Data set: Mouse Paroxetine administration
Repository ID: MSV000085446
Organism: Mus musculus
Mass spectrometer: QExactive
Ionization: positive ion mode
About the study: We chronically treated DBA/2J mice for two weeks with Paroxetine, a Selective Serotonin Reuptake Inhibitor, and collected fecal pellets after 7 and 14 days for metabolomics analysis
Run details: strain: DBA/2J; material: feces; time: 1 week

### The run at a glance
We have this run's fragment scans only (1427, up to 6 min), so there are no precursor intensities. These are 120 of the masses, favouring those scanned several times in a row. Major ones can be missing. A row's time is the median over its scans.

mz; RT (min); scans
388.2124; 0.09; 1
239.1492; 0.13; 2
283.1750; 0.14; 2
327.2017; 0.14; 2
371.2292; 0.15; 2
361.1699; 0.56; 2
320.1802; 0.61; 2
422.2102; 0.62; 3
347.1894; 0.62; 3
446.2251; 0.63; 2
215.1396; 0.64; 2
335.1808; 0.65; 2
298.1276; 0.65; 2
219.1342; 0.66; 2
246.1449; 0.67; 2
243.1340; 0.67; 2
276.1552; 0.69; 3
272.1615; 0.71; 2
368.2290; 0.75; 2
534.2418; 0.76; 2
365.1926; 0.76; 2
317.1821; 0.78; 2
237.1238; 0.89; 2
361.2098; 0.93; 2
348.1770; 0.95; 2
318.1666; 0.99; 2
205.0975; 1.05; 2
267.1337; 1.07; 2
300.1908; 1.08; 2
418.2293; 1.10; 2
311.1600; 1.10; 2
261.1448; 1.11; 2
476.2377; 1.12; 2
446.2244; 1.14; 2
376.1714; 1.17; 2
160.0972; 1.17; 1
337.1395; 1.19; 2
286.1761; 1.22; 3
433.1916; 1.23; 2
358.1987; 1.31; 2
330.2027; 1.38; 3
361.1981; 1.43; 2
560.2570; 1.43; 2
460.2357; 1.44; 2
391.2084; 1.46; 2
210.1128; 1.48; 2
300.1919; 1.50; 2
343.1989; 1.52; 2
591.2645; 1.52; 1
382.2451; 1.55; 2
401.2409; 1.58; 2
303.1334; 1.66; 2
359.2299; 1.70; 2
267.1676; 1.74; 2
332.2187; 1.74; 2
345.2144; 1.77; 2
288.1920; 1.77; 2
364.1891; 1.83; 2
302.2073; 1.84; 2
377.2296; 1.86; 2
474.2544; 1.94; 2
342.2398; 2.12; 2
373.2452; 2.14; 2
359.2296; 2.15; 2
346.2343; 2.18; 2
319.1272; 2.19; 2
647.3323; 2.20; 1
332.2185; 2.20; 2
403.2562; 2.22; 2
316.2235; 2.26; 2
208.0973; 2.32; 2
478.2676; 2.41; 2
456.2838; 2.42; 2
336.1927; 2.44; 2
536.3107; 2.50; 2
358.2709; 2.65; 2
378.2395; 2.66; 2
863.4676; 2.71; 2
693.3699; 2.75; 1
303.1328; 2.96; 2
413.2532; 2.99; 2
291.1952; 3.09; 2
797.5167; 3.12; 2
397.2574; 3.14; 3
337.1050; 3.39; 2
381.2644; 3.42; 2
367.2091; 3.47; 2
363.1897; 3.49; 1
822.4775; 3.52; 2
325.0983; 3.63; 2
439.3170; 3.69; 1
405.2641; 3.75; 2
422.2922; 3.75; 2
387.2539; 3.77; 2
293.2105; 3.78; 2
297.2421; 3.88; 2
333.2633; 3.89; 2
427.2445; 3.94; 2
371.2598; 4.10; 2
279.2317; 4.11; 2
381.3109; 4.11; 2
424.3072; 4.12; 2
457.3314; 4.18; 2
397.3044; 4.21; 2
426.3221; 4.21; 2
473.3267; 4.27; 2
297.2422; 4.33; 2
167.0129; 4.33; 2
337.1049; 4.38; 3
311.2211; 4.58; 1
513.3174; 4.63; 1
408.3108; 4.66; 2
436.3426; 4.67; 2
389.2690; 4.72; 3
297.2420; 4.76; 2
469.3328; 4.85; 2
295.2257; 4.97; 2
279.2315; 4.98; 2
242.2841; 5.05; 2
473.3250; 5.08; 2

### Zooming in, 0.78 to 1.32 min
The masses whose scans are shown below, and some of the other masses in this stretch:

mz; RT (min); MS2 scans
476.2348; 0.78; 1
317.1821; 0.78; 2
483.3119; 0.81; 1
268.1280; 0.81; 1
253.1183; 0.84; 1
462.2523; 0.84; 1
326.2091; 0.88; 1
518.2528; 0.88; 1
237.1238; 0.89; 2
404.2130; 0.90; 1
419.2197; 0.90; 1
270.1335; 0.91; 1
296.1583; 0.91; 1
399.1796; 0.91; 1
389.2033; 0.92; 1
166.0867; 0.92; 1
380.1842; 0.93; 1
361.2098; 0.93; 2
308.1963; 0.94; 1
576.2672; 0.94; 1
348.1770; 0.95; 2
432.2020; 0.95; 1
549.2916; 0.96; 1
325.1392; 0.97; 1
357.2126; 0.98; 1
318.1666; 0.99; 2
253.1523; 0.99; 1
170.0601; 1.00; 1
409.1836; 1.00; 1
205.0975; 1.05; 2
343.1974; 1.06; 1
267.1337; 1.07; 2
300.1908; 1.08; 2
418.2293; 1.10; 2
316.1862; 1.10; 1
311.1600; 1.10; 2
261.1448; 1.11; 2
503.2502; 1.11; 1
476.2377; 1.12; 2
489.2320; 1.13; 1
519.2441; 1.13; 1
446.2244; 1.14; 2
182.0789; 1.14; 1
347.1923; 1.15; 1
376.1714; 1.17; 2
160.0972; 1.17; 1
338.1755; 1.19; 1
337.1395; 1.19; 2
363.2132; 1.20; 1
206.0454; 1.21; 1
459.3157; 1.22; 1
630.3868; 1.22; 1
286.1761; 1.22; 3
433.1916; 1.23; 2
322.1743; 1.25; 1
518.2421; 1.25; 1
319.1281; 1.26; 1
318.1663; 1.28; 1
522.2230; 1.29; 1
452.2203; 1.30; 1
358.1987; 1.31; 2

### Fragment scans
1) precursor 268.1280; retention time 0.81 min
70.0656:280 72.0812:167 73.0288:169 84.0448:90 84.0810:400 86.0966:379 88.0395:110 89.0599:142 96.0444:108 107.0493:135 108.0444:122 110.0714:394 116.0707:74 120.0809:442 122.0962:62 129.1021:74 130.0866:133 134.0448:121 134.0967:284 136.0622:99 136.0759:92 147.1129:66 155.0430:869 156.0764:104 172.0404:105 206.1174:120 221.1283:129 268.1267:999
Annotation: Ion C10H19N3NaO4+, likely [M+Na]+ of C10H19N3O4; structure open. This ion alone may not settle the call. Confidence 0.72.
Fragment ions:
- 268.1267 = C10H19N3NaO4+ (precursor)
- 156.0764 = C6H10N3O2+
- 155.0430 = C4H8N2NaO3+
- 147.1129 = C6H15N2O2+
- 136.0759 = C8H10NO+
- 134.0967 = C9H12N+
- 134.0448 = C4H8NO4+
- 130.0866 = C6H12NO2+
- 129.1021 = C6H13N2O+
- 122.0962 = C8H12N+
- 116.0707 = C5H10NO2+
- 110.0714 = C5H8N3+
- 108.0444 = C6H6NO+
- 107.0493 = C7H7O+
- 96.0444 = C5H6NO+
- 89.0599 = C4H9O2+
- 88.0395 = C3H6NO2+
- 86.0966 = C5H12N+
- 84.0810 = C5H10N+
- 84.0448 = C4H6NO+
- 73.0288 = C3H5O2+
- 72.0812 = C4H10N+
- 70.0656 = C4H8N+

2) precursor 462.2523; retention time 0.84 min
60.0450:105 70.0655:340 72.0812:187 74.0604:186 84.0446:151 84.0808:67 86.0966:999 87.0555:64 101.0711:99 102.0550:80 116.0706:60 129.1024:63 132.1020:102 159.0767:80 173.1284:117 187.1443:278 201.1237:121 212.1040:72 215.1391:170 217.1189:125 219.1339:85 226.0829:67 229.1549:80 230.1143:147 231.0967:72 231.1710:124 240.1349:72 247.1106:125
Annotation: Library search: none. No formula scored well. Small ions: 159.0767 C6H11N2O3+, 116.0706 C5H10NO2+, 102.0550 C4H8NO2+, 101.0711 C4H9N2O+, 87.0555 C3H7N2O+, 86.0966 C5H12N+, 84.0808 C5H10N+, 84.0446 C4H6NO+, 74.0604 C3H8NO+, 72.0812 C4H10N+, 70.0655 C4H8N+, 60.0450 C2H6NO+. Commonly read as 86.0966 (leucine or isoleucine immonium), 84.0446 (glutamate or glutamine fragment), 70.0655 (proline immonium), though other structures fit.

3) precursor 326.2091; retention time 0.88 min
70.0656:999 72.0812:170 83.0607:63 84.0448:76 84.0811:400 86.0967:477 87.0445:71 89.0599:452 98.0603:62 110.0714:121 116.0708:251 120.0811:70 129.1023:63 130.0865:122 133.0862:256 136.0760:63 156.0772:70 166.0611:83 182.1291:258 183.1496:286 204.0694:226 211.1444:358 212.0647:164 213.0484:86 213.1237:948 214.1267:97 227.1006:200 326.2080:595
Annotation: Ion C16H28N3O4+, likely [M+H]+ of C16H27N3O4; structure open. Confidence 0.73.
Structure candidates for C16H27N3O4 [M+H]+, most likely first:
- Ile-Pro-Pro, CCC(C)C(N)C(=O)N1CCCC1C(=O)N1CCCC1C(=O)O, p=0.09
- Leu-Pro-Pro, CC(C)CC(N)C(=O)N1CCCC1C(=O)N1CCCC1C(=O)O, p=0.09
- none of these, p=0.82
Fragment ions:
- 326.2080 = C16H28N3O4+ (precursor)
- 213.1237 = C10H17N2O3+
- 211.1444 = C11H19N2O2+
- 183.1496 = C10H19N2O+
- 182.1291 = C9H16N3O+
- 166.0611 = C7H8N3O2+
- 156.0772 = C6H10N3O2+
- 136.0760 = C8H10NO+
- 130.0865 = C6H12NO2+
- 129.1023 = C6H13N2O+
- 116.0708 = C5H10NO2+
- 110.0714 = C5H8N3+
- 98.0603 = C5H8NO+
- 87.0445 = C4H7O2+
- 86.0967 = C5H12N+
- 84.0811 = C5H10N+
- 84.0448 = C4H6NO+
- 83.0607 = C4H7N2+
- 72.0812 = C4H10N+
- 70.0656 = C4H8N+

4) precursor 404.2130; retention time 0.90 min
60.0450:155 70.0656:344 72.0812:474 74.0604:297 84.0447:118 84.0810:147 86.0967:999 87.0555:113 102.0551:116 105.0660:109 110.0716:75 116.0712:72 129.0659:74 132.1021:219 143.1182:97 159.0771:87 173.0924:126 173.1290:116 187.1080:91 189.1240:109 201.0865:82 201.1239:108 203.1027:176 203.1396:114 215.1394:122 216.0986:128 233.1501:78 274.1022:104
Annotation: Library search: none. Tentative formulas, best first: C16H30N5O7+, score 0.12. Small ions: 129.0659 C5H9N2O2+, 116.0712 C5H10NO2+, 105.0660 C3H9N2O2+, 102.0551 C4H8NO2+, 87.0555 C3H7N2O+, 86.0967 C5H12N+, 84.0810 C5H10N+, 84.0447 C4H6NO+, 74.0604 C3H8NO+, 72.0812 C4H10N+, 70.0656 C4H8N+, 60.0450 C2H6NO+. Commonly read as 86.0967 (leucine or isoleucine immonium), 70.0656 (proline immonium), though other structures fit.

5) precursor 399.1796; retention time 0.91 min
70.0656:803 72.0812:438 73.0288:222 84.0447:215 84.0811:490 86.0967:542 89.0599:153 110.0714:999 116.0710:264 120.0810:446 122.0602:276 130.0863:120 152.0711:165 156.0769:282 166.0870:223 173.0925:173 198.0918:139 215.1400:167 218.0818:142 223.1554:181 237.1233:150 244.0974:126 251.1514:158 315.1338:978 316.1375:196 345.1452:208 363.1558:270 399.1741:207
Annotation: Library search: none. No formula scored well. Small ions: 152.0711 C8H10NO2+, 116.0710 C5H10NO2+, 89.0599 C4H9O2+, 86.0967 C5H12N+, 84.0811 C5H10N+, 84.0447 C4H6NO+, 73.0288 C3H5O2+, 72.0812 C4H10N+, 70.0656 C4H8N+. Commonly read as 89.0599 (polyethylene glycol unit), 86.0967 (leucine or isoleucine immonium), 84.0811 (lysine or pipecolate immonium), though other structures fit.

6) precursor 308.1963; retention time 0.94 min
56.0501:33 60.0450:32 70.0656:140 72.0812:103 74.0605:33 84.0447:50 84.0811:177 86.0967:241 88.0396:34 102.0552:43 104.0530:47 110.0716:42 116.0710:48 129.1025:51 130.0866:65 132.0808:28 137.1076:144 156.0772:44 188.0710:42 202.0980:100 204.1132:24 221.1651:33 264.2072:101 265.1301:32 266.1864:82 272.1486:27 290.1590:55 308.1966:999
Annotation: Ion C16H26N3O3+, likely [M+H]+ of C16H25N3O3; structure open. Confidence 0.74.
Fragment ions:
- 308.1966 = C16H26N3O3+ (precursor)
- 266.1864 = C14H24N3O2+
- 264.2072 = C15H26N3O+
- 221.1651 = C13H21N2O+
- 204.1132 = C11H14N3O+
- 202.0980 = C13H14O2+•
- 156.0772 = C6H10N3O2+
- 137.1076 = C8H13N2+
- 132.0808 = C9H10N+
- 130.0866 = C6H12NO2+
- 129.1025 = C6H13N2O+
- 116.0710 = C5H10NO2+
- 110.0716 = C5H8N3+
- 102.0552 = C4H8NO2+
- 88.0396 = C3H6NO2+
- 86.0967 = C5H12N+
- 84.0811 = C5H10N+
- 84.0447 = C4H6NO+
- 74.0605 = C3H8NO+
- 72.0812 = C4H10N+
- 70.0656 = C4H8N+
- 60.0450 = C2H6NO+
- 56.0501 = C3H6N+

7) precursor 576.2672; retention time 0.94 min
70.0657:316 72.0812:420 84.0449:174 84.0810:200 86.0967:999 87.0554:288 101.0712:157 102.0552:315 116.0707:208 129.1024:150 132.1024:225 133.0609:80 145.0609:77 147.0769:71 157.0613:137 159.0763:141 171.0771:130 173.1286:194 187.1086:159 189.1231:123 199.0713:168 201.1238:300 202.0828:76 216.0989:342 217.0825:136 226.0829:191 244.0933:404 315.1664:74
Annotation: Tentative composition C27H38N5O9+. Confidence 0.60.
Fragment ions:
- 244.0933 = C9H14N3O5+
- 226.0829 = C9H12N3O4+
- 217.0825 = C8H13N2O5+
- 216.0989 = C8H14N3O4+
- 202.0828 = C7H12N3O4+
- 201.1238 = C9H17N2O3+
- 199.0713 = C8H11N2O4+
- 189.1231 = C8H17N2O3+
- 187.1086 = C8H15N2O3+
- 173.1286 = C8H17N2O2+
- 171.0771 = C7H11N2O3+
- 159.0763 = C6H11N2O3+
- 157.0613 = C6H9N2O3+
- 147.0769 = C5H11N2O3+
- 145.0609 = C5H9N2O3+
- 133.0609 = C4H9N2O3+
- 132.1024 = C6H14NO2+
- 129.1024 = C6H13N2O+
- 116.0707 = C5H10NO2+
- 102.0552 = C4H8NO2+
- 101.0712 = C4H9N2O+
- 87.0554 = C3H7N2O+
- 86.0967 = C5H12N+
- 84.0810 = C5H10N+
- 84.0449 = C4H6NO+
- 72.0812 = C4H10N+
- 70.0657 = C4H8N+

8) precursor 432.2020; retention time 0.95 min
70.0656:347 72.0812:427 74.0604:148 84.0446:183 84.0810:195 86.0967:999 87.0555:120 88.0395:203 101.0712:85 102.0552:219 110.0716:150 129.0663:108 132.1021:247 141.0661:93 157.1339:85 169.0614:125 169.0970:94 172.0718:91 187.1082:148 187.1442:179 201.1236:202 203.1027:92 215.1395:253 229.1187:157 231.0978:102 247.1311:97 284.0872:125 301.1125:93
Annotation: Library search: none. No formula scored well. Small ions: 141.0661 C6H9N2O2+, 102.0552 C4H8NO2+, 101.0712 C4H9N2O+, 88.0395 C3H6NO2+, 87.0555 C3H7N2O+, 86.0967 C5H12N+, 84.0810 C5H10N+, 84.0446 C4H6NO+, 74.0604 C3H8NO+, 72.0812 C4H10N+, 70.0656 C4H8N+. Commonly read as 86.0967 (leucine or isoleucine immonium), 84.0810 (lysine or pipecolate immonium), 84.0446 (glutamate or glutamine fragment), though other structures fit.

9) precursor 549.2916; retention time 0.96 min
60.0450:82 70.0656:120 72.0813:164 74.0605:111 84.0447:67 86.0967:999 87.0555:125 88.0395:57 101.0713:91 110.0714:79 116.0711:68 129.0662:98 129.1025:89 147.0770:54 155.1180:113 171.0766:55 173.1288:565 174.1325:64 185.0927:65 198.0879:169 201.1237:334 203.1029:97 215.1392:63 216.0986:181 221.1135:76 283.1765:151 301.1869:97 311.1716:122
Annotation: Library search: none. No formula scored well. Small ions: 171.0766 C7H11N2O3+, 116.0711 C5H10NO2+, 101.0713 C4H9N2O+, 88.0395 C3H6NO2+, 87.0555 C3H7N2O+, 86.0967 C5H12N+, 84.0447 C4H6NO+, 74.0605 C3H8NO+, 72.0813 C4H10N+, 70.0656 C4H8N+, 60.0450 C2H6NO+. Commonly read as 86.0967 (leucine or isoleucine immonium), though other structures fit.

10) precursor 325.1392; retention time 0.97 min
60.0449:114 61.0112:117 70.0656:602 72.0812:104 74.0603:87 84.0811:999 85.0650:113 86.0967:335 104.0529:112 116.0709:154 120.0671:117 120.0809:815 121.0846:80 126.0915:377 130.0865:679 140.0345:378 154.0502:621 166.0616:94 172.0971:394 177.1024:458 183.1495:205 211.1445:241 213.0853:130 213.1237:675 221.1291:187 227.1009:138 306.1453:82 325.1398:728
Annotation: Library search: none. Tentative formulas, best first: C15H21N2O6+, score 0.46. Small ions: 140.0345 C6H6NO3+, 116.0709 C5H10NO2+, 86.0967 C5H12N+, 84.0811 C5H10N+, 74.0603 C3H8NO+, 72.0812 C4H10N+, 70.0656 C4H8N+, 60.0449 C2H6NO+. Commonly read as 86.0967 (leucine or isoleucine immonium), 84.0811 (lysine or pipecolate immonium), 70.0656 (proline immonium), though other structures fit.

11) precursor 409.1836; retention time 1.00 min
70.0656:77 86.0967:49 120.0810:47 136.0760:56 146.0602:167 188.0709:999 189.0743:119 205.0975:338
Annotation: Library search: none. No formula scored well. Small ions: 70.0656 C4H8N+.

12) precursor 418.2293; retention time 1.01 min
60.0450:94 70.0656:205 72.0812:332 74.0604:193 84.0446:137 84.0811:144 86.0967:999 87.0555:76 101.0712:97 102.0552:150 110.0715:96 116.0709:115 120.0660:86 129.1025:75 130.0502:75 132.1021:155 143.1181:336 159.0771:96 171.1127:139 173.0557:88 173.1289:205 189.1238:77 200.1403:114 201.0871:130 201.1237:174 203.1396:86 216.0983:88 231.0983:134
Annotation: Tentative composition C17H32N5O7+. Confidence 0.50.
Fragment ions:
- 231.0983 = C9H15N2O5+
- 216.0983 = C8H14N3O4+
- 203.1396 = C9H19N2O3+
- 201.1237 = C9H17N2O3+
- 201.0871 = C8H13N2O4+
- 200.1403 = C9H18N3O2+
- 189.1238 = C8H17N2O3+
- 173.1289 = C8H17N2O2+
- 173.0557 = C6H9N2O4+
- 171.1127 = C8H15N2O2+
- 159.0771 = C6H11N2O3+
- 143.1181 = C7H15N2O+
- 132.1021 = C6H14NO2+
- 130.0502 = C5H8NO3+
- 129.1025 = C6H13N2O+
- 116.0709 = C5H10NO2+
- 110.0715 = C5H8N3+
- 102.0552 = C4H8NO2+
- 101.0712 = C4H9N2O+
- 87.0555 = C3H7N2O+
- 86.0967 = C5H12N+
- 84.0811 = C5H10N+
- 84.0446 = C4H6NO+
- 74.0604 = C3H8NO+
- 72.0812 = C4H10N+
- 70.0656 = C4H8N+
- 60.0450 = C2H6NO+

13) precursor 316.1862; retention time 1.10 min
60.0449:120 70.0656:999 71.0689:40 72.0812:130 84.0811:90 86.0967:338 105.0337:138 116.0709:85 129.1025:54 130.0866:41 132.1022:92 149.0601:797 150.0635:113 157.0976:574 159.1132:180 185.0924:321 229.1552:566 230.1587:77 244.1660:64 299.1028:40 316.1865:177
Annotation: Tentatively Ser-Pro-Ile, CCC(C)C(NC(=O)C1CCCN1C(=O)C(N)CO)C(=O)O or a related isomer (C14H25N3O5, [M+H]+). Confidence 0.51.
Structure candidates for C14H25N3O5 [M+H]+, most likely first:
- Ser-Pro-Ile, CCC(C)C(NC(=O)C1CCCN1C(=O)C(N)CO)C(=O)O, p=0.14
- none of these, p=0.86
Fragment ions:
- 316.1865 = C14H26N3O5+ (precursor)
- 244.1660 = C11H22N3O3+
- 229.1552 = C11H21N2O3+
- 185.0924 = C8H13N2O3+
- 159.1132 = C7H15N2O2+
- 157.0976 = C7H13N2O2+
- 149.0601 = C9H9O2+
- 132.1022 = C6H14NO2+
- 130.0866 = C6H12NO2+
- 129.1025 = C6H13N2O+
- 116.0709 = C5H10NO2+
- 105.0337 = C7H5O+
- 86.0967 = C5H12N+
- 84.0811 = C5H10N+
- 72.0812 = C4H10N+
- 70.0656 = C4H8N+
- 60.0449 = C2H6NO+

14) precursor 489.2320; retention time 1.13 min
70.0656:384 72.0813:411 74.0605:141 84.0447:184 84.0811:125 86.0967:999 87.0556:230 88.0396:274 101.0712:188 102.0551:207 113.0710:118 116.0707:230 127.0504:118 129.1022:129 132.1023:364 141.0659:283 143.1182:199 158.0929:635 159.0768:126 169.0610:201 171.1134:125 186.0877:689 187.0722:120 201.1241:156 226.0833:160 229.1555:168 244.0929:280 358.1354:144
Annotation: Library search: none. No formula scored well. Small ions: 169.0610 C7H9N2O3+, 141.0659 C6H9N2O2+, 132.1023 C6H14NO2+, 127.0504 C5H7N2O2+, 116.0707 C5H10NO2+, 113.0710 C5H9N2O+, 102.0551 C4H8NO2+, 101.0712 C4H9N2O+, 88.0396 C3H6NO2+, 87.0556 C3H7N2O+, 86.0967 C5H12N+, 84.0811 C5H10N+, 84.0447 C4H6NO+, 74.0605 C3H8NO+, 72.0813 C4H10N+, 70.0656 C4H8N+. Commonly read as 86.0967 (leucine or isoleucine immonium), 84.0447 (glutamate or glutamine fragment), 70.0656 (proline immonium), though other structures fit.

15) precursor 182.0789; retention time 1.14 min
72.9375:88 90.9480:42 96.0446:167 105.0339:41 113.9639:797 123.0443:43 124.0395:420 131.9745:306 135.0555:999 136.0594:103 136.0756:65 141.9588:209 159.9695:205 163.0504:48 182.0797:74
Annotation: The ion is C7H13NNaO3+. This ion alone may not settle the call. Some main peaks are unassigned, so the spectrum may be mixed.

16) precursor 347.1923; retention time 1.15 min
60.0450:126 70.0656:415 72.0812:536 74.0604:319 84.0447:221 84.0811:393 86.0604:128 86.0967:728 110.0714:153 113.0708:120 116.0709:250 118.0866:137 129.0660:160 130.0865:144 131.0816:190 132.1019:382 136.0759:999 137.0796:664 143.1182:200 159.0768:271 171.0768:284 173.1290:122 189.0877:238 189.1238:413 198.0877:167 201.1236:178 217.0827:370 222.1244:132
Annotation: Ion C14H27N4O6+, likely [M+H]+ of C14H26N4O6; structure open. This scan alone may not settle the call. Confidence 0.79.
Fragment ions:
- 222.1244 = C11H16N3O2+
- 217.0827 = C8H13N2O5+
- 201.1236 = C9H17N2O3+
- 198.0877 = C8H12N3O3+
- 189.1238 = C8H17N2O3+
- 189.0877 = C7H13N2O4+
- 173.1290 = C8H17N2O2+
- 171.0768 = C7H11N2O3+
- 159.0768 = C6H11N2O3+
- 143.1182 = C7H15N2O+
- 136.0759 = C8H10NO+
- 132.1019 = C6H14NO2+
- 131.0816 = C5H11N2O2+
- 130.0865 = C6H12NO2+
- 129.0660 = C5H9N2O2+
- 118.0866 = C5H12NO2+
- 116.0709 = C5H10NO2+
- 113.0708 = C5H9N2O+
- 110.0714 = C5H8N3+
- 86.0967 = C5H12N+
- 86.0604 = C4H8NO+
- 84.0811 = C5H10N+
- 84.0447 = C4H6NO+
- 74.0604 = C3H8NO+
- 72.0812 = C4H10N+
- 70.0656 = C4H8N+
- 60.0450 = C2H6NO+

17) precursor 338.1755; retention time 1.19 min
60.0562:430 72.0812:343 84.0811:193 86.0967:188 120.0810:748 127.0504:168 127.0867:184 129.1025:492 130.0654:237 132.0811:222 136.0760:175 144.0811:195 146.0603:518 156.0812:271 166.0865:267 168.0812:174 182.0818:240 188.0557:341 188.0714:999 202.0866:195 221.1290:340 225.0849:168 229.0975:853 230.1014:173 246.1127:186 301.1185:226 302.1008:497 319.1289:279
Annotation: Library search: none. No formula scored well. Small ions: 156.0812 C11H10N+, 144.0811 C10H10N+, 132.0811 C9H10N+, 130.0654 C9H8N+, 127.0504 C5H7N2O2+, 86.0967 C5H12N+, 84.0811 C5H10N+, 72.0812 C4H10N+. Commonly read as 130.0654 (indole methylene), 86.0967 (leucine or isoleucine immonium), 84.0811 (lysine or pipecolate immonium), though other structures fit.

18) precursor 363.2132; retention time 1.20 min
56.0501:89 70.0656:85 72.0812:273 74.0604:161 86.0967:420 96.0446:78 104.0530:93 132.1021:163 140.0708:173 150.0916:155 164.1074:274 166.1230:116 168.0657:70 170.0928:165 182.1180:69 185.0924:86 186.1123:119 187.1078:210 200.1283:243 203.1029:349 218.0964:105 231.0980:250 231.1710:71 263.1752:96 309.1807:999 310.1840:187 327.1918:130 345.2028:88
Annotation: Ion C16H31N2O7+, likely [M+H]+ of C16H30N2O7; structure open. Confidence 0.77.
Fragment ions:
- 345.2028 = C16H29N2O6+
- 327.1918 = C16H27N2O5+
- 309.1807 = C16H25N2O4+
- 263.1752 = C15H23N2O2+
- 231.1710 = C11H23N2O3+
- 231.0980 = C9H15N2O5+
- 203.1029 = C8H15N2O4+
- 200.1283 = C10H18NO3+
- 187.1078 = C8H15N2O3+
- 186.1123 = C9H16NO3+
- 185.0924 = C8H13N2O3+
- 182.1180 = C10H16NO2+
- 168.0657 = C8H10NO3+
- 166.1230 = C10H16NO+
- 164.1074 = C10H14NO+
- 150.0916 = C9H12NO+
- 140.0708 = C7H10NO2+
- 132.1021 = C6H14NO2+
- 96.0446 = C5H6NO+
- 86.0967 = C5H12N+
- 74.0604 = C3H8NO+
- 72.0812 = C4H10N+
- 70.0656 = C4H8N+
- 56.0501 = C3H6N+

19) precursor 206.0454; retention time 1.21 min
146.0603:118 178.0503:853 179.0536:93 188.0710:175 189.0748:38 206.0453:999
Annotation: Likely xanthurenic acid, O=C(O)c1cc(O)c2cccc(O)c2n1 (C10H7NO4, [M+H]+). Confidence 0.75.
Structure candidates for C10H7NO4 [M+H]+, most likely first:
- xanthurenic acid, O=C(O)c1cc(O)c2cccc(O)c2n1, p=0.75
- none of these, p=0.25
Fragment ions:
- 206.0453 = C10H8NO4+ (precursor)
- 178.0503 = C9H8NO3+

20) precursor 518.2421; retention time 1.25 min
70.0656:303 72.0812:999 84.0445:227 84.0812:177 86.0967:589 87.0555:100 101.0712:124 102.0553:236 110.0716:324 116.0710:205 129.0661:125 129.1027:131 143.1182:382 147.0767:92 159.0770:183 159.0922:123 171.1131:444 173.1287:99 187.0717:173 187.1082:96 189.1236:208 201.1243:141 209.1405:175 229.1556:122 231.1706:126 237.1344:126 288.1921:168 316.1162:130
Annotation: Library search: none. No formula scored well. Small ions: 159.0922 C10H11N2+, 147.0767 C5H11N2O3+, 129.1027 C6H13N2O+, 129.0661 C5H9N2O2+, 116.0710 C5H10NO2+, 102.0553 C4H8NO2+, 101.0712 C4H9N2O+, 87.0555 C3H7N2O+, 86.0967 C5H12N+, 84.0812 C5H10N+, 84.0445 C4H6NO+, 72.0812 C4H10N+, 70.0656 C4H8N+. Commonly read as 86.0967 (leucine or isoleucine immonium), 84.0812 (lysine or pipecolate immonium), 84.0445 (glutamate or glutamine fragment), though other structures fit.

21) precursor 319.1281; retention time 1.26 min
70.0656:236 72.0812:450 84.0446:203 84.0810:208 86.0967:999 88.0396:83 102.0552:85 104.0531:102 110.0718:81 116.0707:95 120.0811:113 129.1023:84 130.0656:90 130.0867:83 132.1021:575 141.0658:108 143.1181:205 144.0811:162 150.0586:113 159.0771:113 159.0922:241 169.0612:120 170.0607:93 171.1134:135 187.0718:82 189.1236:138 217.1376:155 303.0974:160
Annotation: Tentative composition C16H19N2O5+. This spectrum alone may not be enough to confirm it. Confidence 0.57.
Fragment ions:
- 303.0974 = C15H15N2O5+
- 187.0718 = C7H11N2O4+
- 171.1134 = C8H15N2O2+
- 170.0607 = C11H8NO+
- 169.0612 = C7H9N2O3+
- 159.0922 = C10H11N2+
- 159.0771 = C6H11N2O3+
- 144.0811 = C10H10N+
- 141.0658 = C6H9N2O2+
- 132.1021 = C6H14NO2+
- 130.0867 = C6H12NO2+
- 130.0656 = C9H8N+
- 129.1023 = C6H13N2O+
- 116.0707 = C5H10NO2+
- 102.0552 = C4H8NO2+
- 88.0396 = C3H6NO2+
- 86.0967 = C5H12N+
- 84.0810 = C5H10N+
- 84.0446 = C4H6NO+
- 72.0812 = C4H10N+
- 70.0656 = C4H8N+

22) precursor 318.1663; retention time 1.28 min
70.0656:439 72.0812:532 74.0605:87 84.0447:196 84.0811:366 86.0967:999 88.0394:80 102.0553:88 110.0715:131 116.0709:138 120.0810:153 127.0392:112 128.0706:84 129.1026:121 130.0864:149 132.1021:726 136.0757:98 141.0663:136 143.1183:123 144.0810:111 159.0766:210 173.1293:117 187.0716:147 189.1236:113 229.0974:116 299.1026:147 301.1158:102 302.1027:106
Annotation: Ion C13H24N3O6+, likely [M+H]+ of C13H23N3O6; structure open. This scan alone may not settle the call. Confidence 0.79.
Fragment ions:
- 229.0974 = C13H13N2O2+
- 189.1236 = C8H17N2O3+
- 187.0716 = C7H11N2O4+
- 173.1293 = C8H17N2O2+
- 159.0766 = C6H11N2O3+
- 144.0810 = C10H10N+
- 143.1183 = C7H15N2O+
- 141.0663 = C6H9N2O2+
- 136.0757 = C8H10NO+
- 132.1021 = C6H14NO2+
- 130.0864 = C6H12NO2+
- 129.1026 = C6H13N2O+
- 128.0706 = C6H10NO2+
- 127.0392 = C6H7O3+
- 116.0709 = C5H10NO2+
- 110.0715 = C5H8N3+
- 102.0553 = C4H8NO2+
- 88.0394 = C3H6NO2+
- 86.0967 = C5H12N+
- 84.0811 = C5H10N+
- 84.0447 = C4H6NO+
- 74.0605 = C3H8NO+
- 72.0812 = C4H10N+
- 70.0656 = C4H8N+

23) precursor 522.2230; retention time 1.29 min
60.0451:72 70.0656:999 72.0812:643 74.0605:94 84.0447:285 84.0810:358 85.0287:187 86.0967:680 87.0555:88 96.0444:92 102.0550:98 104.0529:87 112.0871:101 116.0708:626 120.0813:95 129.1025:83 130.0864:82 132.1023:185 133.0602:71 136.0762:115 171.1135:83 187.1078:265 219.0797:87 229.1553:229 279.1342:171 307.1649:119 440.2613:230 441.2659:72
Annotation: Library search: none. No formula scored well. Small ions: 136.0762 C8H10NO+, 132.1023 C6H14NO2+, 116.0708 C5H10NO2+, 102.0550 C4H8NO2+, 87.0555 C3H7N2O+, 86.0967 C5H12N+, 85.0287 C4H5O2+, 84.0810 C5H10N+, 84.0447 C4H6NO+, 74.0605 C3H8NO+, 72.0812 C4H10N+, 70.0656 C4H8N+, 60.0451 C2H6NO+. Commonly read as 86.0967 (leucine or isoleucine immonium), 84.0810 (lysine or pipecolate immonium), 84.0447 (glutamate or glutamine fragment), though other structures fit.

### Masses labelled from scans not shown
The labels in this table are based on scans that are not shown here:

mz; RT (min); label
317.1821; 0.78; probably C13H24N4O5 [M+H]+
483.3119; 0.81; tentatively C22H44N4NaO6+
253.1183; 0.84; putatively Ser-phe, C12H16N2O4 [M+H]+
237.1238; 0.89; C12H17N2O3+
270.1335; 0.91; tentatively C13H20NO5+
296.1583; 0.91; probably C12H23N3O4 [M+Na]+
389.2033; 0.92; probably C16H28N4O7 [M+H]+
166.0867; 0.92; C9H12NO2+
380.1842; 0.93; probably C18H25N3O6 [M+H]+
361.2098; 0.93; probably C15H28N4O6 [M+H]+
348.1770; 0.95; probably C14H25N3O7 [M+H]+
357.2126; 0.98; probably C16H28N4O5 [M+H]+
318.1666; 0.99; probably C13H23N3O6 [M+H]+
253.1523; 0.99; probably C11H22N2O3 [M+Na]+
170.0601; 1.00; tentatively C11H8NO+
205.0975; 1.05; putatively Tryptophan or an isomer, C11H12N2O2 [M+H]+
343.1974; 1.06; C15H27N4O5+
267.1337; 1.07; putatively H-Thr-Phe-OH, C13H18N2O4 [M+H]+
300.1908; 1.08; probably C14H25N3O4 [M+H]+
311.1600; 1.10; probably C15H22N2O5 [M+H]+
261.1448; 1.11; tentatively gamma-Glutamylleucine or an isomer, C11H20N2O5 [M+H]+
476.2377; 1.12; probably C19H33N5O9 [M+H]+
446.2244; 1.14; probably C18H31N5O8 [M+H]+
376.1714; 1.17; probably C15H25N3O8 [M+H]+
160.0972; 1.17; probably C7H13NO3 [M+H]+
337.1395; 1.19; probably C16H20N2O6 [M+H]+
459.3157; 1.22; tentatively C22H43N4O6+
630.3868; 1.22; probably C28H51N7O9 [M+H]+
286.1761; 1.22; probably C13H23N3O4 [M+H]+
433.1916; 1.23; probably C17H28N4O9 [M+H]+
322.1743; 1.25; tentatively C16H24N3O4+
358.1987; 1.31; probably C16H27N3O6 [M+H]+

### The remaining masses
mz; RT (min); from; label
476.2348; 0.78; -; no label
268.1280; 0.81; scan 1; probably C10H19N3O4 [M+Na]+
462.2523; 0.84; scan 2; no label
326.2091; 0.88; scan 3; probably C16H27N3O4 [M+H]+
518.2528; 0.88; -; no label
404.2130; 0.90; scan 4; no label
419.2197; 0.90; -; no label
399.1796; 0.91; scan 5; no label
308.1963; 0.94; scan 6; probably C16H25N3O3 [M+H]+
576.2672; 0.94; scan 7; tentatively C27H38N5O9+
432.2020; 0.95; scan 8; no label
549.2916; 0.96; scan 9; no label
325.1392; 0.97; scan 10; no label
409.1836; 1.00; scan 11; no label
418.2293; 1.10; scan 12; tentatively C17H32N5O7+
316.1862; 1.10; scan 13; tentatively Ser-Pro-Ile or an isomer, C14H25N3O5 [M+H]+
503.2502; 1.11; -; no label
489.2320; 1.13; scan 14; no label
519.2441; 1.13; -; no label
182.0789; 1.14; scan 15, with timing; probably [M+Na]+ of the molecule that gives 160.0972 (C7H13NO3)
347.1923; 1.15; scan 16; probably C14H26N4O6 [M+H]+
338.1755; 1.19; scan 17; no label
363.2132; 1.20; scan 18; probably C16H30N2O7 [M+H]+
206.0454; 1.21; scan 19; likely xanthurenic acid, C10H7NO4 [M+H]+
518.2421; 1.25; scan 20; no label
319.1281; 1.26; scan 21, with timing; probably [M+H-H2O]+ of the molecule that gives 337.1395 (C16H20N2O6)
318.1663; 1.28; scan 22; probably C13H23N3O6 [M+H]+
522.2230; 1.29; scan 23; no label
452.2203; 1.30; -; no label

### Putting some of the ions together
- At 1.17 min, 2 masses probably come from one molecule, C7H13NO3: 160.0972 [M+H]+ and 182.0789 [M+Na]+.
- At 1.19 min, 2 masses probably come from one molecule, C16H20N2O6: 337.1395 [M+H]+ and 319.1281 [M+H-H2O]+.